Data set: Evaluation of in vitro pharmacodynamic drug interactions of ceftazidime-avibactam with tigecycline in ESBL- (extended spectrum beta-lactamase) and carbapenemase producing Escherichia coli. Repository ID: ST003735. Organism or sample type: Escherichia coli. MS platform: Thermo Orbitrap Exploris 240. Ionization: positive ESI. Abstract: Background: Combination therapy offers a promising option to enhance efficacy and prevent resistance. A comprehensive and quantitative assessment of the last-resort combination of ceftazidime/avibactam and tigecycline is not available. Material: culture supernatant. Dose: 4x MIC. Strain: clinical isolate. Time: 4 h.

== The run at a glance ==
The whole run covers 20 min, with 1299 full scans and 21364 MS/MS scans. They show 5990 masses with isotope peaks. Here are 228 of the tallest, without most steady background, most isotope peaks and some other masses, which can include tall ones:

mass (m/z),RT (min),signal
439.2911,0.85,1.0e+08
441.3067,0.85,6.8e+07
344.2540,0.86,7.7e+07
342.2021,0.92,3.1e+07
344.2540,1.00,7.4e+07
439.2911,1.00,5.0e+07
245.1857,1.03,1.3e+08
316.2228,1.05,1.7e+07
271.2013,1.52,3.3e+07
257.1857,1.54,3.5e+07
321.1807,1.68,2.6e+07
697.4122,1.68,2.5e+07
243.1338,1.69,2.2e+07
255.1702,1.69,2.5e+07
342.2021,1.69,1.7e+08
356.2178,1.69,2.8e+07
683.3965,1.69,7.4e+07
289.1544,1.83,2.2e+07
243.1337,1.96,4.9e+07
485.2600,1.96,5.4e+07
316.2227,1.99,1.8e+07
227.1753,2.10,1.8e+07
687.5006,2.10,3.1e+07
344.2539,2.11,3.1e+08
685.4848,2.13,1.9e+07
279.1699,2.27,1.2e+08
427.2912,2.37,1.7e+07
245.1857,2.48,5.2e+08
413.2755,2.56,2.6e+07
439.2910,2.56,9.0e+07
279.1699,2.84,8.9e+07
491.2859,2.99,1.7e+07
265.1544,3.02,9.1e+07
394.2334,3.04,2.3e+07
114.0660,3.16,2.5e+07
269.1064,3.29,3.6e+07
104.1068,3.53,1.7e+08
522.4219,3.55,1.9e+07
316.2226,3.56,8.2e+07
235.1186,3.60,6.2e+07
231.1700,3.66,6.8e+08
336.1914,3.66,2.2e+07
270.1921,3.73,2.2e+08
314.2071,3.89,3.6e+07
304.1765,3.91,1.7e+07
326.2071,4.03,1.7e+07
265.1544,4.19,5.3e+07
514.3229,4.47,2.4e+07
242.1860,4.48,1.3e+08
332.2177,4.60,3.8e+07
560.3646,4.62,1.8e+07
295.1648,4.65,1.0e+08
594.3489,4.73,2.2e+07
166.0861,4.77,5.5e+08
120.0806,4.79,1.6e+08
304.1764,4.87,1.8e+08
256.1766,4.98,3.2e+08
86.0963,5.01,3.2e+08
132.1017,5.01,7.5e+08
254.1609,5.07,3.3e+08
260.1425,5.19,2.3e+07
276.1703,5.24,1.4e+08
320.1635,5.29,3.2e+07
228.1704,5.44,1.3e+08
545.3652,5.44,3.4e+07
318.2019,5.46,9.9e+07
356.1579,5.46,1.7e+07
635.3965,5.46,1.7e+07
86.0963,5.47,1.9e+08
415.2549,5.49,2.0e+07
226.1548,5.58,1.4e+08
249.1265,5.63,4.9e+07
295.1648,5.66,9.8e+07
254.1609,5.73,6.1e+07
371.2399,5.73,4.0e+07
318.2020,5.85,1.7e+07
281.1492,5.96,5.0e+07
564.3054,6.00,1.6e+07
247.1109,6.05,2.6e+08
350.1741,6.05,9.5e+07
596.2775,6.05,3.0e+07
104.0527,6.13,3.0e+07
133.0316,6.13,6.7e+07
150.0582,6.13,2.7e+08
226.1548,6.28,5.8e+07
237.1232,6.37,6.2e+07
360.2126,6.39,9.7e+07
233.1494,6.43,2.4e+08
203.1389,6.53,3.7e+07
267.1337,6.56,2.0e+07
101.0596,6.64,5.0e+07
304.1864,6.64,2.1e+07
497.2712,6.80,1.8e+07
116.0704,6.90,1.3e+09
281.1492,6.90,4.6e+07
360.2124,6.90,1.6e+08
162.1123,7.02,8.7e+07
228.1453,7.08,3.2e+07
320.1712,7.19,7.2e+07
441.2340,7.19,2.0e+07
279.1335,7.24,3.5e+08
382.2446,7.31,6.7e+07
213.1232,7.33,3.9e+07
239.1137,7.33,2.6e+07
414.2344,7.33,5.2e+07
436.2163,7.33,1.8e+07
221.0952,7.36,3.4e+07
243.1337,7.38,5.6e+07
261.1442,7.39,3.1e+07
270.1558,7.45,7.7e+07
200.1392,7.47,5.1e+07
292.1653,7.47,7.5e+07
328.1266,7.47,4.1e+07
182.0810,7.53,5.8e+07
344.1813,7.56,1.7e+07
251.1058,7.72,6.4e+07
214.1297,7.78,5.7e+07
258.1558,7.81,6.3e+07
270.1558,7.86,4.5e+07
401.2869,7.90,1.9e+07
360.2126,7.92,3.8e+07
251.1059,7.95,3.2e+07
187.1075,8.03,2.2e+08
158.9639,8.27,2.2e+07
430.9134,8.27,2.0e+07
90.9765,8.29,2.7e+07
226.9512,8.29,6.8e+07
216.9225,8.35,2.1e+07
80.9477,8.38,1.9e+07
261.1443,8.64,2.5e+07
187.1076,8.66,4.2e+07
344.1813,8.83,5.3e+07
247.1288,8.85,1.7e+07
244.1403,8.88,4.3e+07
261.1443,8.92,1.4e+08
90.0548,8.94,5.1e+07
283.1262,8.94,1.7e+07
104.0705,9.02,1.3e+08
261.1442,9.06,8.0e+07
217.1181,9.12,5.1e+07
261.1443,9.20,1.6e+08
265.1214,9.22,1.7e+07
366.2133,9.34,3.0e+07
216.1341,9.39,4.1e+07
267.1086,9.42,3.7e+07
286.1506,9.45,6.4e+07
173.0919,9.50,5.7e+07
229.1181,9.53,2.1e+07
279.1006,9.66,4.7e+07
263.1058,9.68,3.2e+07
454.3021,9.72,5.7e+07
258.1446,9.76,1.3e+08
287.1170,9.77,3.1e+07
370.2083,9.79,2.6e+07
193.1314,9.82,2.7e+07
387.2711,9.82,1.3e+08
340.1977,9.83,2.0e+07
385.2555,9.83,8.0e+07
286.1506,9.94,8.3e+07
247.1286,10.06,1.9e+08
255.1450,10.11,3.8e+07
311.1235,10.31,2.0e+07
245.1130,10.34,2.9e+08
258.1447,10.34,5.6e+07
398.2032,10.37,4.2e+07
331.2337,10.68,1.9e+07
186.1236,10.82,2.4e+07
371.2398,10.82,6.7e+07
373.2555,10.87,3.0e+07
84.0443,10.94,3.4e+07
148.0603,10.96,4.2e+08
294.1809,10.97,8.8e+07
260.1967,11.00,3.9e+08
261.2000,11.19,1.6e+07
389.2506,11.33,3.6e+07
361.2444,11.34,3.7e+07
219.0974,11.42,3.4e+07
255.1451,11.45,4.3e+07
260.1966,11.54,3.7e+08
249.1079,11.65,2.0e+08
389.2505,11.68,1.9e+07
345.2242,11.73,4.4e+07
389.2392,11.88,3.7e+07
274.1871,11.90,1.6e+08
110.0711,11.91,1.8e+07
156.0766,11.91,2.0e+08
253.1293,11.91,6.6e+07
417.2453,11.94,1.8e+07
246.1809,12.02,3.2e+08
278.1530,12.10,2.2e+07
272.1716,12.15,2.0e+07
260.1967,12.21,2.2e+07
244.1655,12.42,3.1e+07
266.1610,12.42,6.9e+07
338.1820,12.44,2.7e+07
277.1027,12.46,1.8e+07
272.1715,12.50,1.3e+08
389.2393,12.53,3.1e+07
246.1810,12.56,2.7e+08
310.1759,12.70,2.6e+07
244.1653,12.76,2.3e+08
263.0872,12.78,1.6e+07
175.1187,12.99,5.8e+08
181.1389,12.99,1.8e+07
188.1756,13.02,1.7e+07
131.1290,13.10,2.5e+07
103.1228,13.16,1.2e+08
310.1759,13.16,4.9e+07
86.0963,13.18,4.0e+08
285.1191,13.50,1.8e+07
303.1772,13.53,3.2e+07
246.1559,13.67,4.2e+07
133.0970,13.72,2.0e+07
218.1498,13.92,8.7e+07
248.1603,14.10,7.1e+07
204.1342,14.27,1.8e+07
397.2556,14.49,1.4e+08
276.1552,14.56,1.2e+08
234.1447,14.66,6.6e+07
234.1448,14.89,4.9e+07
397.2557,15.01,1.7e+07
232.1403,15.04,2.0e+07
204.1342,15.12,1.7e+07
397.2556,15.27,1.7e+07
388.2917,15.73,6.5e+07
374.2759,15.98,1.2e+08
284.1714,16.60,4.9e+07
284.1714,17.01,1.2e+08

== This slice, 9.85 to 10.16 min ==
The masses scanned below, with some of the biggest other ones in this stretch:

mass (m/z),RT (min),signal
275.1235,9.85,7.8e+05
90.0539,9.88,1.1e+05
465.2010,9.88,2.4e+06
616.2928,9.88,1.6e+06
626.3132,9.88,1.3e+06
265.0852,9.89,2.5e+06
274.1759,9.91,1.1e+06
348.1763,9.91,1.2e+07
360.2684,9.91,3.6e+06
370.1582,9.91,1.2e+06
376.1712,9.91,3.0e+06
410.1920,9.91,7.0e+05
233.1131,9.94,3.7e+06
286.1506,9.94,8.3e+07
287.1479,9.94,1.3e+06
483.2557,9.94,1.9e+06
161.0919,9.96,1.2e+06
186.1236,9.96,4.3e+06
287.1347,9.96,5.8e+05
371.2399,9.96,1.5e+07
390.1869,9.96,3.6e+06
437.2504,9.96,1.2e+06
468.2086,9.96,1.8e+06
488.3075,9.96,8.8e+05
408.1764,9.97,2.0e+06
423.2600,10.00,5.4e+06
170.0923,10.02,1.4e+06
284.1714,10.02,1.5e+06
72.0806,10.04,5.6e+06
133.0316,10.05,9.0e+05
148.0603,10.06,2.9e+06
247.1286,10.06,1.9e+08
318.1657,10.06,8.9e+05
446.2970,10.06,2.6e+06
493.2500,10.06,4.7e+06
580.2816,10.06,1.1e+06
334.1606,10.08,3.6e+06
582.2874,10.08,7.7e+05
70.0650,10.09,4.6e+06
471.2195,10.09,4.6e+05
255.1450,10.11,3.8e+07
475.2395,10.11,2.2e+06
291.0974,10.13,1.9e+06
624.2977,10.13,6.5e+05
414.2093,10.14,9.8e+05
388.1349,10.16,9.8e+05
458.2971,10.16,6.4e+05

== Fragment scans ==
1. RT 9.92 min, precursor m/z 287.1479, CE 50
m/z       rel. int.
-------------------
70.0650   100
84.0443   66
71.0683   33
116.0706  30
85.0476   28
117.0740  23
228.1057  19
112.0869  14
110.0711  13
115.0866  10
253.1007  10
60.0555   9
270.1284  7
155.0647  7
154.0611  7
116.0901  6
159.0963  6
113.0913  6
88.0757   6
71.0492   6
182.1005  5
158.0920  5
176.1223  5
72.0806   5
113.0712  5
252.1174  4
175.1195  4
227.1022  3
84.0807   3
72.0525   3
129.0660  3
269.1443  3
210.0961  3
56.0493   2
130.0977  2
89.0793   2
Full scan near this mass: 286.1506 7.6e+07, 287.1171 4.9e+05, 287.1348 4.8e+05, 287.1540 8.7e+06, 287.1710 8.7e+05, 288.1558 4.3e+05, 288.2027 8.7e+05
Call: By mass alone: 158.0920 C6H12N3O2+, 154.0611 C6H8N3O2+, 116.0706 C5H10NO2+, 115.0866 C5H11N2O+, 112.0869 C5H10N3+, 110.0711 C5H8N3+, 88.0757 C4H10NO+, 84.0443 C4H6NO+, 72.0806 C4H10N+, 71.0492 C4H7O+, 70.0650 C4H8N+. Commonly read as 84.0443 (glutamate or glutamine fragment), 70.0650 (proline immonium), though other structures fit. The spectrum may be mixed.

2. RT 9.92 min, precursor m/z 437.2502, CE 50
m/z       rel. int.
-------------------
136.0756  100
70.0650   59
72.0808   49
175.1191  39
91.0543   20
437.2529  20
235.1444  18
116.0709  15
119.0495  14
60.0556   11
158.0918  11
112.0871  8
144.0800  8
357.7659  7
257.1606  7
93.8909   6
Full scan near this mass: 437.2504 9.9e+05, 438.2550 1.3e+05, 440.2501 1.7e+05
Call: Tentatively Tyr-Val-Arg, CC(C)C(NC(=O)C(N)Cc1ccc(O)cc1)C(=O)NC(CCCN=C(N)N)C(=O)O or a related isomer (C20H32N6O5, [M+H]+).
Ranked candidates for C20H32N6O5 [M+H]+: Tyr-Val-Arg, CC(C)C(NC(=O)C(N)Cc1ccc(O)cc1)C(=O)NC(CCCN=C(N)N)C(=O)O 24%; not listed 76%
Peak assignments: 437.2529 precursor; 257.1606 C11H21N4O3+; 235.1444 C13H19N2O2+; 175.1191 C6H15N4O2+; 158.0918 C6H12N3O2+; 144.0800 C10H10N+; 136.0756 C8H10NO+; 119.0495 C8H7O+; 116.0709 C5H10NO2+; 112.0871 C5H10N3+; 91.0543 C7H7+; 72.0808 C4H10N+; 70.0650 C4H8N+

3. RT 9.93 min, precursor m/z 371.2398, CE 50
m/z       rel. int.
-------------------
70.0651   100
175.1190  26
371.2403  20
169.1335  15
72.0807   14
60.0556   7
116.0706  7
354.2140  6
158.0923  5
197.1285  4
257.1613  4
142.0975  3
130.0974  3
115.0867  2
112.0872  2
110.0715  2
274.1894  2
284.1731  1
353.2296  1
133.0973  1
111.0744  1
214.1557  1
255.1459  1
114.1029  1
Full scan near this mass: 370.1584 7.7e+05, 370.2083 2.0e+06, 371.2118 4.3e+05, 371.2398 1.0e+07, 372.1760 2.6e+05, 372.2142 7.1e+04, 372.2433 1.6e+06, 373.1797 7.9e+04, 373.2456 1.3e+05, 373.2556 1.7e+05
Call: Tentatively prolylvalylarginine, CC(C)C(NC(=O)C1CCCN1)C(=O)NC(CCCN=C(N)N)C(=O)O or a related isomer (C16H30N6O4, [M+H]+).
Peak assignments: 371.2403 precursor; 354.2140 C16H28N5O4+ (NH3 lost); 197.1285 C10H17N2O2+; 175.1190 C6H15N4O2+; 169.1335 C9H17N2O+; 158.0923 C6H12N3O2+; 116.0706 C5H10NO2+; 72.0807 C4H10N+; 70.0651 C4H8N+

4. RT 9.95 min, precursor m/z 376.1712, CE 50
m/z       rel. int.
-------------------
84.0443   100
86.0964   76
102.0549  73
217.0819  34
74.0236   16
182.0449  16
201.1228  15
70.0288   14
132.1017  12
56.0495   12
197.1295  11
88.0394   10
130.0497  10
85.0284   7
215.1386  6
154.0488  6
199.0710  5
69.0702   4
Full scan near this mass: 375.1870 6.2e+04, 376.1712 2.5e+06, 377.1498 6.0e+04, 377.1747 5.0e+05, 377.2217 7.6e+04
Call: Tentatively Leu-Glu-Asp, CC(C)CC(N)C(=O)NC(CCC(=O)O)C(=O)NC(CC(=O)O)C(=O)O or a related isomer (C15H25N3O8, [M+H]+).
Peak assignments: 217.0819 C8H13N2O5+; 215.1386 C10H19N2O3+; 201.1228 C9H17N2O3+; 199.0710 C8H11N2O4+; 182.0449 C8H8NO4+; 132.1017 C6H14NO2+; 130.0497 C5H8NO3+; 102.0549 C4H8NO2+; 88.0394 C3H6NO2+; 86.0964 C5H12N+; 85.0284 C4H5O2+; 84.0443 C4H6NO+; 74.0236 C2H4NO2+; 70.0288 C3H4NO+; 69.0702 C5H9+; 56.0495 C3H6N+

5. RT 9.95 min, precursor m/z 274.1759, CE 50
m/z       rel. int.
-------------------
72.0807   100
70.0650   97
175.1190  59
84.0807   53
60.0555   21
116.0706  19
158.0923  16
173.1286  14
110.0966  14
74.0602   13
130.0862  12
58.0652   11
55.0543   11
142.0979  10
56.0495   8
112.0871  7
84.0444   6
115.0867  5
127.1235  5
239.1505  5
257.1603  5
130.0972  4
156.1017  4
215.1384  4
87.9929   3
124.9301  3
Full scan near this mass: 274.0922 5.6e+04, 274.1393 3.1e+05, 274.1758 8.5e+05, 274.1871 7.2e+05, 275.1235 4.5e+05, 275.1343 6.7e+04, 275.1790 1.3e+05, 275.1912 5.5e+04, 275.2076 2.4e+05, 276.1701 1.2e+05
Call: Ion formula probably C12H24N3O4+. The spectrum may be mixed.
Peak assignments: 173.1286 C8H17N2O2+; 158.0923 C6H12N3O2+; 156.1017 C8H14NO2+; 142.0979 C6H12N3O+; 130.0972 C5H12N3O+; 130.0862 C6H12NO2+; 127.1235 C7H15N2+; 116.0706 C5H10NO2+; 115.0867 C5H11N2O+; 112.0871 C5H10N3+; 110.0966 C7H12N+; 84.0807 C5H10N+; 84.0444 C4H6NO+; 74.0602 C3H8NO+; 72.0807 C4H10N+; 70.0650 C4H8N+; 58.0652 C3H8N+; 56.0495 C3H6N+; 55.0543 C4H7+

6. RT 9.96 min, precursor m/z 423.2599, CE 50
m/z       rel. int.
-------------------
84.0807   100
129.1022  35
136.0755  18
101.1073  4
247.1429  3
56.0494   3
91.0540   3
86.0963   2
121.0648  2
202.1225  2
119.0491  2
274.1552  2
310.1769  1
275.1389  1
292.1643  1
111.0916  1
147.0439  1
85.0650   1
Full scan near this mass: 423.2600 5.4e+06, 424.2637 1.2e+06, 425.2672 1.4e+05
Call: Ion C21H35N4O5+, likely [M+H]+ of C21H34N4O5; structure open.
Peak assignments: 136.0755 C8H10NO+; 129.1022 C6H13N2O+; 84.0807 C5H10N+

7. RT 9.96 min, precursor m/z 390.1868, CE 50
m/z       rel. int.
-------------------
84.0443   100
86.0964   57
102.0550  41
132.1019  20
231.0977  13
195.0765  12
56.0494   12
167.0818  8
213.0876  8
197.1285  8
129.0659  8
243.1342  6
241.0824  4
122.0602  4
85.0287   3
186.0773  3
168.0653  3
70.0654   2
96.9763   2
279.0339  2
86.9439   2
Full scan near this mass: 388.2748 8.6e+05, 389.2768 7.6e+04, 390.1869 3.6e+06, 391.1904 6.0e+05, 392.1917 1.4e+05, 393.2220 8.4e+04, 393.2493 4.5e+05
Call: Tentatively Glu-Glu-Leu, CC(C)CC(NC(=O)C(CCC(=O)O)NC(=O)C(N)CCC(=O)O)C(=O)O or a related isomer (C16H27N3O8, [M+H]+).
Ranked candidates for C16H27N3O8 [M+H]+: Glu-Glu-Leu, CC(C)CC(NC(=O)C(CCC(=O)O)NC(=O)C(N)CCC(=O)O)C(=O)O 30%; Glu-Glu-Ile, CCC(C)C(NC(=O)C(CCC(=O)O)NC(=O)C(N)CCC(=O)O)C(=O)O 5%; not listed 65%
Peak assignments: 243.1342 C11H19N2O4+; 241.0824 C10H13N2O5+; 231.0977 C9H15N2O5+; 213.0876 C9H13N2O4+; 197.1285 C10H17N2O2+; 195.0765 C9H11N2O3+; 167.0818 C8H11N2O2+; 132.1019 C6H14NO2+; 129.0659 C5H9N2O2+; 102.0550 C4H8NO2+; 86.0964 C5H12N+; 84.0443 C4H6NO+; 56.0494 C3H6N+

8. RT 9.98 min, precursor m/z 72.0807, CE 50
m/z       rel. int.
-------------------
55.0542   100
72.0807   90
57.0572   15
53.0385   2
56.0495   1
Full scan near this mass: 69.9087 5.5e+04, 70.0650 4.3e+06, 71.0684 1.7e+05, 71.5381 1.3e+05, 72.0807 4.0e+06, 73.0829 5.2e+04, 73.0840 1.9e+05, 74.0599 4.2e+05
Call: The ion is C4H10N+. May be an in-source fragment.
Peak assignments: 72.0807 precursor; 55.0542 C4H7+ (NH3 lost)

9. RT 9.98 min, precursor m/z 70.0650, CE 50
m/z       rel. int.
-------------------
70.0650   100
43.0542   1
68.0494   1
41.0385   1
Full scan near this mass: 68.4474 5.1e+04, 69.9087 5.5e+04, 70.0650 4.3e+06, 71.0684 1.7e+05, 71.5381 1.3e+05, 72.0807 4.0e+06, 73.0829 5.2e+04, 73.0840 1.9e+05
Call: The ion is C4H8N+.
Peak assignments: 70.0650 precursor; 43.0542 C3H7+ (HCN lost); 41.0385 C3H5+ (CH3N lost)

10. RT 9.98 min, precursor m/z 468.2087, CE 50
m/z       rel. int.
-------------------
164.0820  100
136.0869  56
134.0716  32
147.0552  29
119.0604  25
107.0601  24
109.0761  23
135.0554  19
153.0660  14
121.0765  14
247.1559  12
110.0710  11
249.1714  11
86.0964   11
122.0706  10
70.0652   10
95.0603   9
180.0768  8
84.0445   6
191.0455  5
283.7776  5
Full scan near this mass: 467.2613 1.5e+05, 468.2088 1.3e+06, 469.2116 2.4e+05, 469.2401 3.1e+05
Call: By mass alone: 153.0660 C7H9N2O2+, 136.0869 C7H10N3+, 134.0716 C7H8N3+, 119.0604 C7H7N2+, 110.0710 C5H8N3+, 109.0761 C6H9N2+, 107.0601 C6H7N2+, 95.0603 C5H7N2+, 86.0964 C5H12N+, 84.0445 C4H6NO+, 70.0652 C4H8N+. Tentative formulas, best first: C20H30N5O8+ 0.48.

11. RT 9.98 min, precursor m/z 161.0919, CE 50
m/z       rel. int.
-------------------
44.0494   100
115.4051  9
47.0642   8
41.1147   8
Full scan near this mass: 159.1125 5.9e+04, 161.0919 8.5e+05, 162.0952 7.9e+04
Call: Ion C6H13N2O3+, likely [M+H]+ of C6H12N2O3; structure open. This scan alone may not settle the call.
Ranked candidates for C6H12N2O3 [M+H]+: Daminozide, CN(C)NC(=O)CCC(=O)O 31%; not listed 69%
Peak assignments: 44.0494 C2H6N+

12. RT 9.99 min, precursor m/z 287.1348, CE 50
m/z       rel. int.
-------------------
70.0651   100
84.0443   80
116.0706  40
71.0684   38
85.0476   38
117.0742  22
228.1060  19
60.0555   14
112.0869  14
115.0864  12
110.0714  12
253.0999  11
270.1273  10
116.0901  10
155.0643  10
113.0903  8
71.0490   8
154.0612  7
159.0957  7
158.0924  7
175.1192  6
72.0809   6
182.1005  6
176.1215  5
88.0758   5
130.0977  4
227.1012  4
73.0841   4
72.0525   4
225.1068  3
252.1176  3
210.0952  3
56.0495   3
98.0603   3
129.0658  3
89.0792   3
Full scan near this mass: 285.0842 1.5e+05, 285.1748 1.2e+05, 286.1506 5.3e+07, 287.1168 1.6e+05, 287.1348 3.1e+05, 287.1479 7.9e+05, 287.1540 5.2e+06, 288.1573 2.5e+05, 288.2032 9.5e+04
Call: By mass alone: 158.0924 C6H12N3O2+, 154.0612 C6H8N3O2+, 116.0706 C5H10NO2+, 115.0864 C5H11N2O+, 112.0869 C5H10N3+, 110.0714 C5H8N3+, 84.0443 C4H6NO+, 72.0809 C4H10N+, 71.0490 C4H7O+, 70.0651 C4H8N+. Commonly read as 84.0443 (glutamate or glutamine fragment), 70.0651 (proline immonium), though other structures fit. The spectrum may be mixed.

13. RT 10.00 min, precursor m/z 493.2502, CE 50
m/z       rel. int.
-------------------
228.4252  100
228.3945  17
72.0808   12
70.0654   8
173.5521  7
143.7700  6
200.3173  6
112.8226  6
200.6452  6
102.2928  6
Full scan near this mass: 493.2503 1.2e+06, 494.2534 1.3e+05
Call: The ion is C20H37N4O10+. This ion alone may not settle the call. Some main peaks are unassigned, so the spectrum may be mixed.

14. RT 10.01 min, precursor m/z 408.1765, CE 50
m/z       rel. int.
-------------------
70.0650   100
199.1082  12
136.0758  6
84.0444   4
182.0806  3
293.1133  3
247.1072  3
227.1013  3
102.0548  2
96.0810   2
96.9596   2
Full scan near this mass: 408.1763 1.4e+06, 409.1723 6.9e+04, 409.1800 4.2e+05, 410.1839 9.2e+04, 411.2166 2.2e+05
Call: Likely Pro-Glu-Tyr, O=C(O)CCC(NC(=O)C1CCCN1)C(=O)NC(Cc1ccc(O)cc1)C(=O)O or a close isomer (C19H25N3O7, [M+H]+).
Peak assignments: 199.1082 C9H15N2O3+; 136.0758 C8H10NO+; 84.0444 C4H6NO+; 70.0650 C4H8N+

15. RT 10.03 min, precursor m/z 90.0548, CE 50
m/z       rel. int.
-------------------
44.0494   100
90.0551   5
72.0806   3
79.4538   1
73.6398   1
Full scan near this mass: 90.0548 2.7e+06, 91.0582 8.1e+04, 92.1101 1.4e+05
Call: The ion is C3H8NO2+. May be an in-source fragment.
Peak assignments: 90.0551 precursor; 44.0494 C2H6N+ (CH2O2 lost)

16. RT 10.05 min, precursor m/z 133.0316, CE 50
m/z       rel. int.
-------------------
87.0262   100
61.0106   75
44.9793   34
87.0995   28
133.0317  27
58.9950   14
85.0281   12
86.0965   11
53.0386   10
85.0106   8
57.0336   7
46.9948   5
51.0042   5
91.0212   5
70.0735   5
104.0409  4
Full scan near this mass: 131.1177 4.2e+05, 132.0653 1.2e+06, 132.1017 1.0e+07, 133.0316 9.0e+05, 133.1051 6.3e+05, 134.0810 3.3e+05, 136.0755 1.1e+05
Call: Losses from the precursor: CH2O2 to 87.0262, CH4S to 85.0281. By mass alone: 85.0281 C4H5O2+, 57.0336 C3H5O+, 53.0386 C4H5+.

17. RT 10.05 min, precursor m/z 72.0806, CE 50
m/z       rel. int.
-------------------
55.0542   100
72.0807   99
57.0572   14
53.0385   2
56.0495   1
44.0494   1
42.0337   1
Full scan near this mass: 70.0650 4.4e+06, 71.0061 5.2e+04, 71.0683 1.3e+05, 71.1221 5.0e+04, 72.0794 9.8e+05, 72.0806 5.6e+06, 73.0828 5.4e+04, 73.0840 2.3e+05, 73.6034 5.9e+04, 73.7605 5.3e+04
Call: The ion is C4H10N+. May be an in-source fragment.
Peak assignments: 72.0807 precursor; 55.0542 C4H7+ (NH3 lost)

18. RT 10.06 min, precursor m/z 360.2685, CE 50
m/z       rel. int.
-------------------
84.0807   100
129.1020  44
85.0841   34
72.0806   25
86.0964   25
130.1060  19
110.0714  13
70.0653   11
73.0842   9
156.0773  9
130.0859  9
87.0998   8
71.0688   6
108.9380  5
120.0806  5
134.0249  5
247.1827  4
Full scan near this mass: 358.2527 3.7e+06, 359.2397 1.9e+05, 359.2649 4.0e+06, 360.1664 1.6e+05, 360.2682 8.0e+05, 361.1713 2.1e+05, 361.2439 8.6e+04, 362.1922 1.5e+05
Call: Ion C17H35N4O4+, likely [M+H]+ of C17H34N4O4; structure open. What was isolated is the M+1 isotope of that ion.

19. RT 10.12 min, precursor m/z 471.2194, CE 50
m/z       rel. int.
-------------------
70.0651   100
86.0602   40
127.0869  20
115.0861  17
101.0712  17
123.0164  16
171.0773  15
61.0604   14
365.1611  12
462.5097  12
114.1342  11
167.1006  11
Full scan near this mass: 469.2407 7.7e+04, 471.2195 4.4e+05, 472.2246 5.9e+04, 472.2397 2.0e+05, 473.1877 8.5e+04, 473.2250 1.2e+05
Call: By mass alone: 127.0869 C6H11N2O+, 115.0861 C5H11N2O+, 101.0712 C4H9N2O+, 86.0602 C4H8NO+, 70.0651 C4H8N+. Commonly read as 70.0651 (proline immonium), though other structures fit. Tentative formulas, best first: C19H31N6O8+ 0.08.

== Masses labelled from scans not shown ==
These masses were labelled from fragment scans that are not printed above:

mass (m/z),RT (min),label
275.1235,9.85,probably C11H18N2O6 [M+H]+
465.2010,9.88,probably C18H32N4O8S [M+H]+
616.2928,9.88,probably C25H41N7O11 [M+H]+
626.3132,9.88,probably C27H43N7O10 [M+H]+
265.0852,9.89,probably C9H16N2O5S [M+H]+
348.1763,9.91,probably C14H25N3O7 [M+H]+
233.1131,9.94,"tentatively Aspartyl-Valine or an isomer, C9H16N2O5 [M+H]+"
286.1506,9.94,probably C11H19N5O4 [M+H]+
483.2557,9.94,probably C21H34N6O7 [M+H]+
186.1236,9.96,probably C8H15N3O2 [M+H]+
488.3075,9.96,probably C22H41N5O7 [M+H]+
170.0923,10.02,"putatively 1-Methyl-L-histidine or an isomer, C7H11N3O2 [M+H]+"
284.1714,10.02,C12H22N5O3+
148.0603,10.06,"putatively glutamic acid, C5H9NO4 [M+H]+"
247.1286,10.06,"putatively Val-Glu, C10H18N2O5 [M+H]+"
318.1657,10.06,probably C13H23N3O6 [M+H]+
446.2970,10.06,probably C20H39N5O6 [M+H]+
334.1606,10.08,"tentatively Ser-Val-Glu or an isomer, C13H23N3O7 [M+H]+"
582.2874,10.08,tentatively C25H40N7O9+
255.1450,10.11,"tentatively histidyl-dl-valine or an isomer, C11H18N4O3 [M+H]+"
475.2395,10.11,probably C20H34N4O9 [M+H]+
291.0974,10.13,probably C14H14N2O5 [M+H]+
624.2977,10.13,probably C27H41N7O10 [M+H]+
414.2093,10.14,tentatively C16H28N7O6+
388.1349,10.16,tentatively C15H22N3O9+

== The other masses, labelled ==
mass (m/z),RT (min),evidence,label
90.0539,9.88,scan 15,C3H8NO2+
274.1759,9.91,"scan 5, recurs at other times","tentatively C12H24N3O4+ (the spectrum may be mixed) (perhaps background, or a peak's tail)"
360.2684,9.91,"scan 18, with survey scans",probably an isotope peak of 359.2650
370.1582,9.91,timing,probably [M+Na]+ of the molecule that gives 348.1763 (C14H25N3O7)
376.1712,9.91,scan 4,"tentatively Leu-Glu-Asp or an isomer, C15H25N3O8 [M+H]+"
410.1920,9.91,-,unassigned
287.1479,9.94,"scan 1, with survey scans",probably an isotope peak of 286.1506
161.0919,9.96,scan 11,probably C6H12N2O3 [M+H]+
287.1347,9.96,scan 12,unassigned
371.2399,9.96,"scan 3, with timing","tentatively prolylvalylarginine or an isomer, C16H30N6O4 [M+H]+, though it may just be [2M+H]+ of the molecule that gives 186.1236 (C8H15N3O2)"
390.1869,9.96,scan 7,"tentatively Glu-Glu-Leu or an isomer, C16H27N3O8 [M+H]+"
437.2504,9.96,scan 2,"tentatively Tyr-Val-Arg or an isomer, C20H32N6O5 [M+H]+"
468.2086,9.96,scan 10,unassigned
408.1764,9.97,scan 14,"likely Pro-Glu-Tyr or an isomer, C19H25N3O7 [M+H]+"
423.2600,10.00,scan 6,probably C21H34N4O5 [M+H]+
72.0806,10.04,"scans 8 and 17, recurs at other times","C4H10N+ (perhaps background, or a peak's tail)"
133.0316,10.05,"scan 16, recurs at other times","unassigned (perhaps background, or a peak's tail)"
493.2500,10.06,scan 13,probably C20H37N4O10+ (the spectrum may be mixed)
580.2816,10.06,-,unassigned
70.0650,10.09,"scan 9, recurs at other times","C4H8N+ (perhaps background, or a peak's tail)"
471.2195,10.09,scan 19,unassigned
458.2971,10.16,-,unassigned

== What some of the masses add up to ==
- At 9.91 min, 2 masses probably come from one molecule, C14H25N3O7: 348.1763 [M+H]+ and 370.1582 [M+Na]+.